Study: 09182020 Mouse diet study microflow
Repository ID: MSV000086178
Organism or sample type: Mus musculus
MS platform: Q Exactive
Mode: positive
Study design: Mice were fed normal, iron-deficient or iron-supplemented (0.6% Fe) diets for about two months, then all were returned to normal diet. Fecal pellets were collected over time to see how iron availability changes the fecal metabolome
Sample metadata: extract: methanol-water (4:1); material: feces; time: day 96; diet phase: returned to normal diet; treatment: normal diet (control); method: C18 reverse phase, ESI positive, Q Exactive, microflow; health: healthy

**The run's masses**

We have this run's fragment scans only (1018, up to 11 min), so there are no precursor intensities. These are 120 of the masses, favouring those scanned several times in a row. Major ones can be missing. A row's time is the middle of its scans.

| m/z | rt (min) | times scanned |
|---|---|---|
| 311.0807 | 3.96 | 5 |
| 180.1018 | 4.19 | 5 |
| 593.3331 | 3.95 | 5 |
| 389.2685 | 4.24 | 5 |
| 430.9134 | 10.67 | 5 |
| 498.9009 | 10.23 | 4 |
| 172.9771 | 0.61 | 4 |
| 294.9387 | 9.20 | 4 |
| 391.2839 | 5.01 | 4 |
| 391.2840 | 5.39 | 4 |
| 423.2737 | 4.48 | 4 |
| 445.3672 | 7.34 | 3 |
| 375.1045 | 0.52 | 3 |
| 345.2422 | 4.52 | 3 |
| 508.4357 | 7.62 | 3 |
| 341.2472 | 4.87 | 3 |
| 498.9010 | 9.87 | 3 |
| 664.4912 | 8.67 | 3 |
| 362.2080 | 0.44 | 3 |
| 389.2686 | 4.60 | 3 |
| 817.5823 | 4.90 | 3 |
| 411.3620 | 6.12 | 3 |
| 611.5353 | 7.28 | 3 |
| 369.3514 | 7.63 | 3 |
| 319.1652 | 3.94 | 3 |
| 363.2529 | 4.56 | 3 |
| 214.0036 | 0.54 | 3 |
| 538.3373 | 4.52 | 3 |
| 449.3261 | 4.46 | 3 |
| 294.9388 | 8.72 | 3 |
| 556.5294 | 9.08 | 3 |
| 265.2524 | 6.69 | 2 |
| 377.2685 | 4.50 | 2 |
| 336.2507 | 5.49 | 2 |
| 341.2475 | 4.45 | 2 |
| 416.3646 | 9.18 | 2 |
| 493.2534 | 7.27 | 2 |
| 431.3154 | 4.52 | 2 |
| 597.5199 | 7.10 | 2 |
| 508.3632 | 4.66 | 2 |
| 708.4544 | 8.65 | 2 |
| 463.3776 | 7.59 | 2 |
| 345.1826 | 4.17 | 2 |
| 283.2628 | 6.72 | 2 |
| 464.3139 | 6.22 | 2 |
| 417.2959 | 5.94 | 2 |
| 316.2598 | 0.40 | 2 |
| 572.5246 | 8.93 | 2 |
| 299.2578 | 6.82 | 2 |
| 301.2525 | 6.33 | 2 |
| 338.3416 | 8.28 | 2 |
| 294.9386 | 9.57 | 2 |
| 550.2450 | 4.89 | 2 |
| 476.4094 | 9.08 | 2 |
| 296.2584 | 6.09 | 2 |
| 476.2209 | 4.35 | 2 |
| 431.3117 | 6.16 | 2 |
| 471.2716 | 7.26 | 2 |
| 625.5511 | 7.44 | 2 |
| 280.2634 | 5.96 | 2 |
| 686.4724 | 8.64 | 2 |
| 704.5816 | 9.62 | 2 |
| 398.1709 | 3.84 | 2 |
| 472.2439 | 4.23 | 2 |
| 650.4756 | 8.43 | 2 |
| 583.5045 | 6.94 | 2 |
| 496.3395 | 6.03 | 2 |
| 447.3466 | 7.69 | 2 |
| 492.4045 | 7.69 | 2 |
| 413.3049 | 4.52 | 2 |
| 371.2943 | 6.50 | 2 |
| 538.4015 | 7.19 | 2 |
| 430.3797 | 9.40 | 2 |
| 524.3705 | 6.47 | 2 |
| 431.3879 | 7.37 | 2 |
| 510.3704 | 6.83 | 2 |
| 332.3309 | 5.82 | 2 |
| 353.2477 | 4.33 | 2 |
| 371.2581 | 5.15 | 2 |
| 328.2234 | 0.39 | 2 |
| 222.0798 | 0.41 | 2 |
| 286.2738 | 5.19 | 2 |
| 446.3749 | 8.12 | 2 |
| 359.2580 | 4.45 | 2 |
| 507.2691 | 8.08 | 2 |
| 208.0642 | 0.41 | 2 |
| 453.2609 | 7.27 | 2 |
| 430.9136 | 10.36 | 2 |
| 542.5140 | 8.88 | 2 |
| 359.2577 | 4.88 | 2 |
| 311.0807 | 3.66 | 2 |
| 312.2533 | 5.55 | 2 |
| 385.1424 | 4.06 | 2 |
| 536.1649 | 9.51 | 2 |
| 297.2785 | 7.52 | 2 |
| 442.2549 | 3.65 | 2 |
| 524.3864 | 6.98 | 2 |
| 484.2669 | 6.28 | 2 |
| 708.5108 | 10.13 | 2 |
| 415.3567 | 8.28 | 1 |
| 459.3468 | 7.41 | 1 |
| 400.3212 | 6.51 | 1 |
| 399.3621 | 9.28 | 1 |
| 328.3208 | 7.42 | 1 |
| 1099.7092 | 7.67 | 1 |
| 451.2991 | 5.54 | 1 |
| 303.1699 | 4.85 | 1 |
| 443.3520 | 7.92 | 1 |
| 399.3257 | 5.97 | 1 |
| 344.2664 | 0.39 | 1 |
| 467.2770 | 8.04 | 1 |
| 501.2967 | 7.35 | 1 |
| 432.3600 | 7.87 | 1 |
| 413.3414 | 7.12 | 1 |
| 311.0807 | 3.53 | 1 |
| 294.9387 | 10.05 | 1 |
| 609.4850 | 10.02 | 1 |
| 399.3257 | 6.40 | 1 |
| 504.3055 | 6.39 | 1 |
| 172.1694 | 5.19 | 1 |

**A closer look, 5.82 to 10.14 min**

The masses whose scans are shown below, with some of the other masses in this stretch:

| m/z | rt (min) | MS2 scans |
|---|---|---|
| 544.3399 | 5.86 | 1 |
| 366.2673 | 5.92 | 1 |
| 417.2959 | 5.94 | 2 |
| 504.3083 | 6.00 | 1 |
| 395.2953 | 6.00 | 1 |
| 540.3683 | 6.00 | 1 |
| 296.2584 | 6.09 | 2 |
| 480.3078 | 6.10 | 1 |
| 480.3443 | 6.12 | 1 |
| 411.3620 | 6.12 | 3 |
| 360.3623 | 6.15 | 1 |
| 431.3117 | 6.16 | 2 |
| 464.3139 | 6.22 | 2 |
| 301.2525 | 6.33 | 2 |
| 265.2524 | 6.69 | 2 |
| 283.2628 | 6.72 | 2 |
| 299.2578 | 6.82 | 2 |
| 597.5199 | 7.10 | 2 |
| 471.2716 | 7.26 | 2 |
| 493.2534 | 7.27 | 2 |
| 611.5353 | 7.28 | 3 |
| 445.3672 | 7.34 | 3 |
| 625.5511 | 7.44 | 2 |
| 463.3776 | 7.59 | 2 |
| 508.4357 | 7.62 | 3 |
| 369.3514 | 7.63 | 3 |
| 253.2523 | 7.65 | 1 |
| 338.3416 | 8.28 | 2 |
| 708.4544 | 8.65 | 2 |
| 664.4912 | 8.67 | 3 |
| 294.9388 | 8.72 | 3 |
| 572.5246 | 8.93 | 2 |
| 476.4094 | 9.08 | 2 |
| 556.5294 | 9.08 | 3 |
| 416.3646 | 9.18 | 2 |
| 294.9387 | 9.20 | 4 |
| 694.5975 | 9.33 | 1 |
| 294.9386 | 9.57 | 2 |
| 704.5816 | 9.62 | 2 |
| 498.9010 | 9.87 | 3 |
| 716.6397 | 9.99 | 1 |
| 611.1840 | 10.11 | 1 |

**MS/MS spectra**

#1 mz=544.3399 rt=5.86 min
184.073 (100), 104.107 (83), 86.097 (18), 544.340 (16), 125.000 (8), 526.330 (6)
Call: [M+H]+ of LPC 20:4, C28H50NO7P (rule-based lipid annotation). Double-bond position and branching are not determined.
Annotated peaks:
  544.340: C28H51NO7P+ (precursor)
  526.330: C28H49NO6P+ (loss of H2O)
  184.073: C5H15NO4P+
  125.000: C2H6O4P+
  104.107: C5H14NO+
  86.097: C5H12N+

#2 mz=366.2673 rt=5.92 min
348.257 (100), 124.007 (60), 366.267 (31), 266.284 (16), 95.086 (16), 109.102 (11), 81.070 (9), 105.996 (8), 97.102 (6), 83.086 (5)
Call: Likely formula C18H39NO4S ([M+H]+, ion C18H40NO4S+).
Ranked candidates for C18H39NO4S [M+H]+:
  2-amino-3-hydroxy-octadecane-1-sulfonate, CCCCCCCCCCCCCCCC(O)C(N)CS(=O)(=O)O, p=49%
  other, p=51%
Annotated peaks:
  366.267: C18H40NO4S+ (precursor)
  348.257: C18H38NO3S+ (loss of H2O)
  266.284: C18H36N+
  124.007: C2H6NO3S+
  109.102: C8H13+
  105.996: C2H4NO2S+
  97.102: C7H13+
  95.086: C7H11+
  83.086: C6H11+
  81.070: C6H9+

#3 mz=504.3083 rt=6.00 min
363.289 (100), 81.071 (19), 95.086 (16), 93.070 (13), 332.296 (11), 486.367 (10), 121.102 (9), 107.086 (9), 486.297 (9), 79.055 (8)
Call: Level 3: LPE 20:3 | C25H46NO7P | [M+H]+. Double-bond position and branching are not determined.
Annotated peaks:
  363.289: C23H39O3+ (loss of C2H8NO4P)
  332.296: C22H38NO+ (loss of C3H9O6P)
  121.102: C9H13+
  107.086: C8H11+
  95.086: C7H11+
  93.070: C7H9+
  81.071: C6H9+
  79.055: C6H7+

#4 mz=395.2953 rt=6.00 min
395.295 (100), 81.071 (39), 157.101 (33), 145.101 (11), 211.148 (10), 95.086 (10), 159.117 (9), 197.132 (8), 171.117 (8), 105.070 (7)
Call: Ion formula C27H39O2+; adduct and structure open.
Annotated peaks:
  395.295: C27H39O2+ (precursor)
  211.148: C16H19+ (loss of C11H20O2)
  197.132: C15H17+ (loss of C12H22O2)
  171.117: C13H15+
  159.117: C12H15+
  157.101: C12H13+
  145.101: C11H13+
  105.070: C8H9+
  95.086: C7H11+
  81.071: C6H9+

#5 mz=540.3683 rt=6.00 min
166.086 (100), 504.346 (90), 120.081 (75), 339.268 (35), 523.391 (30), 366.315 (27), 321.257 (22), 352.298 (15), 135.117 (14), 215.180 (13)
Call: [M+H]+ of C33H49NO5: Phenylalanine conjugated chenodeoxycholic acid, CC(CCC(=O)NC(Cc1ccccc1)C(=O)O)C1CCC2C3C(O)CC4CC(O)CCC4(C)C3CCC12C, or an isomer much like it.
Annotated peaks:
  504.346: C33H46NO3+ (loss of 2 H2O)
  339.268: C24H35O+
  321.257: C24H33+
  215.180: C16H23+
  166.086: C9H12NO2+
  135.117: C10H15+
  120.081: C8H10N+

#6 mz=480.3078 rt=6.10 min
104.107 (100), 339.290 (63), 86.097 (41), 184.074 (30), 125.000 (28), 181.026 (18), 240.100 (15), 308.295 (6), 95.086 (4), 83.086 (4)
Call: Ion formula C23H47NO7P+; adduct and structure open.
Annotated peaks:
  339.290: C21H39O3+ (loss of C2H8NO4P)
  308.295: C20H38NO+ (loss of C3H9O6P)
  240.100: C8H19NO5P+
  184.074: C5H15NO4P+
  181.026: C5H10O5P+
  125.000: C2H6O4P+
  104.107: C5H14NO+
  95.086: C7H11+
  86.097: C5H12N+

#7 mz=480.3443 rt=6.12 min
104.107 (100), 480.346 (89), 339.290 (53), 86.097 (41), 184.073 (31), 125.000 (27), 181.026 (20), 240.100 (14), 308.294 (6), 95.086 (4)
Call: Likely formula C24H50NO6P ([M+H]+, ion C24H51NO6P+).
Annotated peaks:
  480.346: C24H51NO6P+ (precursor)
  339.290: C21H39O3+
  308.294: C20H38NO+
  240.100: C8H19NO5P+
  184.073: C5H15NO4P+
  181.026: C5H10O5P+
  125.000: C2H6O4P+
  104.107: C5H14NO+
  86.097: C5H12N+

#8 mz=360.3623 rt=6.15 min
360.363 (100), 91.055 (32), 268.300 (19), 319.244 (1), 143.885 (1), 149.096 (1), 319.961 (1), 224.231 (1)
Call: Ion formula C25H46N+; adduct and structure open.
Annotated peaks:
  360.363: C25H46N+ (precursor)
  268.300: C18H38N+ (loss of C7H8)
  91.055: C7H7+

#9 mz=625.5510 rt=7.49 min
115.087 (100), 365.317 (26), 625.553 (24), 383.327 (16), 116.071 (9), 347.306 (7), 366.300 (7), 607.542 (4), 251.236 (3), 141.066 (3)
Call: Likely formula C37H72N2O5 ([M+H]+, ion C37H73N2O5+).
Ranked candidates for C37H72N2O5 [M+H]+:
  Ornithine-containing lipid, CC(C)CCCCCCCCCCCC(=O)OC(CCCCCCCCCCCC(C)C)CC(=O)NC(CCCN)C(=O)O, p=14%
  CCCCCCCCCCCCCCCC(=O)OC(CCCCCCCC)CCCCCCC(=O)NC(CCCN)C(=O)O, p=4%
  other, p=82%
Annotated peaks:
  625.553: C37H73N2O5+ (precursor)
  383.327: C22H43N2O3+
  365.317: C22H41N2O2+
  116.071: C5H10NO2+
  115.087: C5H11N2O+

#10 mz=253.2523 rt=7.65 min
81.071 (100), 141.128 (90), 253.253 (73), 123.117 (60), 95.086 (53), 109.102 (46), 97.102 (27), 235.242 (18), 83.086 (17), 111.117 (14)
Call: Likely formula C17H32O ([M+H]+, ion C17H33O+).
Annotated peaks:
  253.253: C17H33O+ (precursor)
  235.242: C17H31+ (loss of H2O)
  141.128: C9H17O+ (loss of C8H16)
  123.117: C9H15+ (loss of C8H18O)
  111.117: C8H15+ (loss of C9H18O)
  109.102: C8H13+ (loss of C9H20O)
  97.102: C7H13+ (loss of C10H20O)
  95.086: C7H11+ (loss of C10H22O)
  83.086: C6H11+ (loss of C11H22O)
  81.071: C6H9+ (loss of C11H24O)

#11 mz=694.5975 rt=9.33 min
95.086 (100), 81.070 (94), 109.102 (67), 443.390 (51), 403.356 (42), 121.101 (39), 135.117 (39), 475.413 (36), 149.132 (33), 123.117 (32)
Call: Best ion formula, uncertain: C42H80NO6+.
Annotated peaks:
  149.132: C11H17+
  135.117: C10H15+
  123.117: C9H15+
  121.101: C9H13+
  109.102: C8H13+
  95.086: C7H11+
  81.070: C6H9+

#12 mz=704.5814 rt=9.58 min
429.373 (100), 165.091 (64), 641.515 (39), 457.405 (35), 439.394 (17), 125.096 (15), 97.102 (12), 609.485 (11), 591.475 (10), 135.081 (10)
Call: Likely formula C43H74O6 ([M+NH4]+, ion C43H78NO6+).
Annotated peaks:
  641.515: C41H69O5+
  457.405: C31H53O2+
  439.394: C31H51O+
  429.373: C29H49O2+
  165.091: C10H13O2+
  135.081: C9H11O+
  125.096: C8H13O+
  97.102: C7H13+

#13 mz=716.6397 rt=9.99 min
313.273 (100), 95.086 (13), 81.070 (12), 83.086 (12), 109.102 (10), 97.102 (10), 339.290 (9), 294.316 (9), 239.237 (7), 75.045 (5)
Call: Best ion formula, uncertain: C42H86NO7+.
Annotated peaks:
  339.290: C21H39O3+
  313.273: C19H37O3+
  294.316: C20H40N+
  239.237: C16H31O+
  109.102: C8H13+
  97.102: C7H13+
  95.086: C7H11+
  83.086: C6H11+
  81.070: C6H9+
  75.045: C3H7O2+

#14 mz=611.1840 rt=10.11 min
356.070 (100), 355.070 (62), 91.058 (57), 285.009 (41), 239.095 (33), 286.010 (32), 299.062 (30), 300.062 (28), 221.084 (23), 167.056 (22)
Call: Unknown.

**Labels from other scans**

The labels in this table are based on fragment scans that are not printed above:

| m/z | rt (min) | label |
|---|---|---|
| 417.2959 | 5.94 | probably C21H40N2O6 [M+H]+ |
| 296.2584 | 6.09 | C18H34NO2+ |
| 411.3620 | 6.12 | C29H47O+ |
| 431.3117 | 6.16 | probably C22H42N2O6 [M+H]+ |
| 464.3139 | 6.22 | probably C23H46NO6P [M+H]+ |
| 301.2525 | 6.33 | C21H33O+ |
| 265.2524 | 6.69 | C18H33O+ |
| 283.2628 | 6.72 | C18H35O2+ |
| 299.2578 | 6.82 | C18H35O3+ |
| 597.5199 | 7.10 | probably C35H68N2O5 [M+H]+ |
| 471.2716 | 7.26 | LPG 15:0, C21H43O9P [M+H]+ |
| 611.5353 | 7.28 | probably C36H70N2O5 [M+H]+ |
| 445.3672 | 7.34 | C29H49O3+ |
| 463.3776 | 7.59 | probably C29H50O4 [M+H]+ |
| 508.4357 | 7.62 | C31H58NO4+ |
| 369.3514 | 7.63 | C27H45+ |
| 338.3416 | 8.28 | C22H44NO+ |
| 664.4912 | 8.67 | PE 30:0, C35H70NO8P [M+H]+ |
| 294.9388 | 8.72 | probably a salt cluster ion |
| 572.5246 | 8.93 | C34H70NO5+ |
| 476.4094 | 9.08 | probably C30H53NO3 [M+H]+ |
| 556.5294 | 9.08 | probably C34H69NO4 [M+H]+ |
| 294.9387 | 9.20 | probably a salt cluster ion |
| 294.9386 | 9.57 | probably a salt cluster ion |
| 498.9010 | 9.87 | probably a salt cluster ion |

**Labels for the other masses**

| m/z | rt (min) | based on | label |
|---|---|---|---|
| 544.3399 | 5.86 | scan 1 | LPC 20:4, C28H50NO7P [M+H]+ |
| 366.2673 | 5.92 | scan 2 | probably C18H39NO4S [M+H]+ |
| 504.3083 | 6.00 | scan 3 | LPE 20:3, C25H46NO7P [M+H]+ |
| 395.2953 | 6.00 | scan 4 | C27H39O2+ |
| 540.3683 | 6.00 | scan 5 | Phenylalanine conjugated chenodeoxycholic acid or an isomer, C33H49NO5 [M+H]+ |
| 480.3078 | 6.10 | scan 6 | C23H47NO7P+ |
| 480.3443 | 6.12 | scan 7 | probably C24H50NO6P [M+H]+ |
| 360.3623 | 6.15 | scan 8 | C25H46N+ |
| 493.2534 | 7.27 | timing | probably [M+Na]+ of the molecule that gives 471.2716 (LPG 15:0) |
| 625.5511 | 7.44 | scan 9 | probably C37H72N2O5 [M+H]+ |
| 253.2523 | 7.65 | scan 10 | probably C17H32O [M+H]+ |
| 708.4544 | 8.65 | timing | probably [M+2Na-H]+ of the molecule that gives 664.4912 (PE 30:0) |
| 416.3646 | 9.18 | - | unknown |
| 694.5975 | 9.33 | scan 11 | tentatively C42H80NO6+ |
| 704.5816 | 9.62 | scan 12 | probably C43H74O6 [M+NH4]+ |
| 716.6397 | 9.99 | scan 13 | tentatively C42H86NO7+ |
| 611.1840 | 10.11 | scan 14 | unknown |

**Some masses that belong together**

- At 7.26 min, 2 masses probably come from one molecule, LPG 15:0 (C21H43O9P): 471.2716 [M+H]+ and 493.2534 [M+Na]+.
- At 8.67 min, 2 masses probably come from one molecule, PE 30:0 (C35H70NO8P): 664.4912 [M+H]+ and 708.4544 [M+2Na-H]+.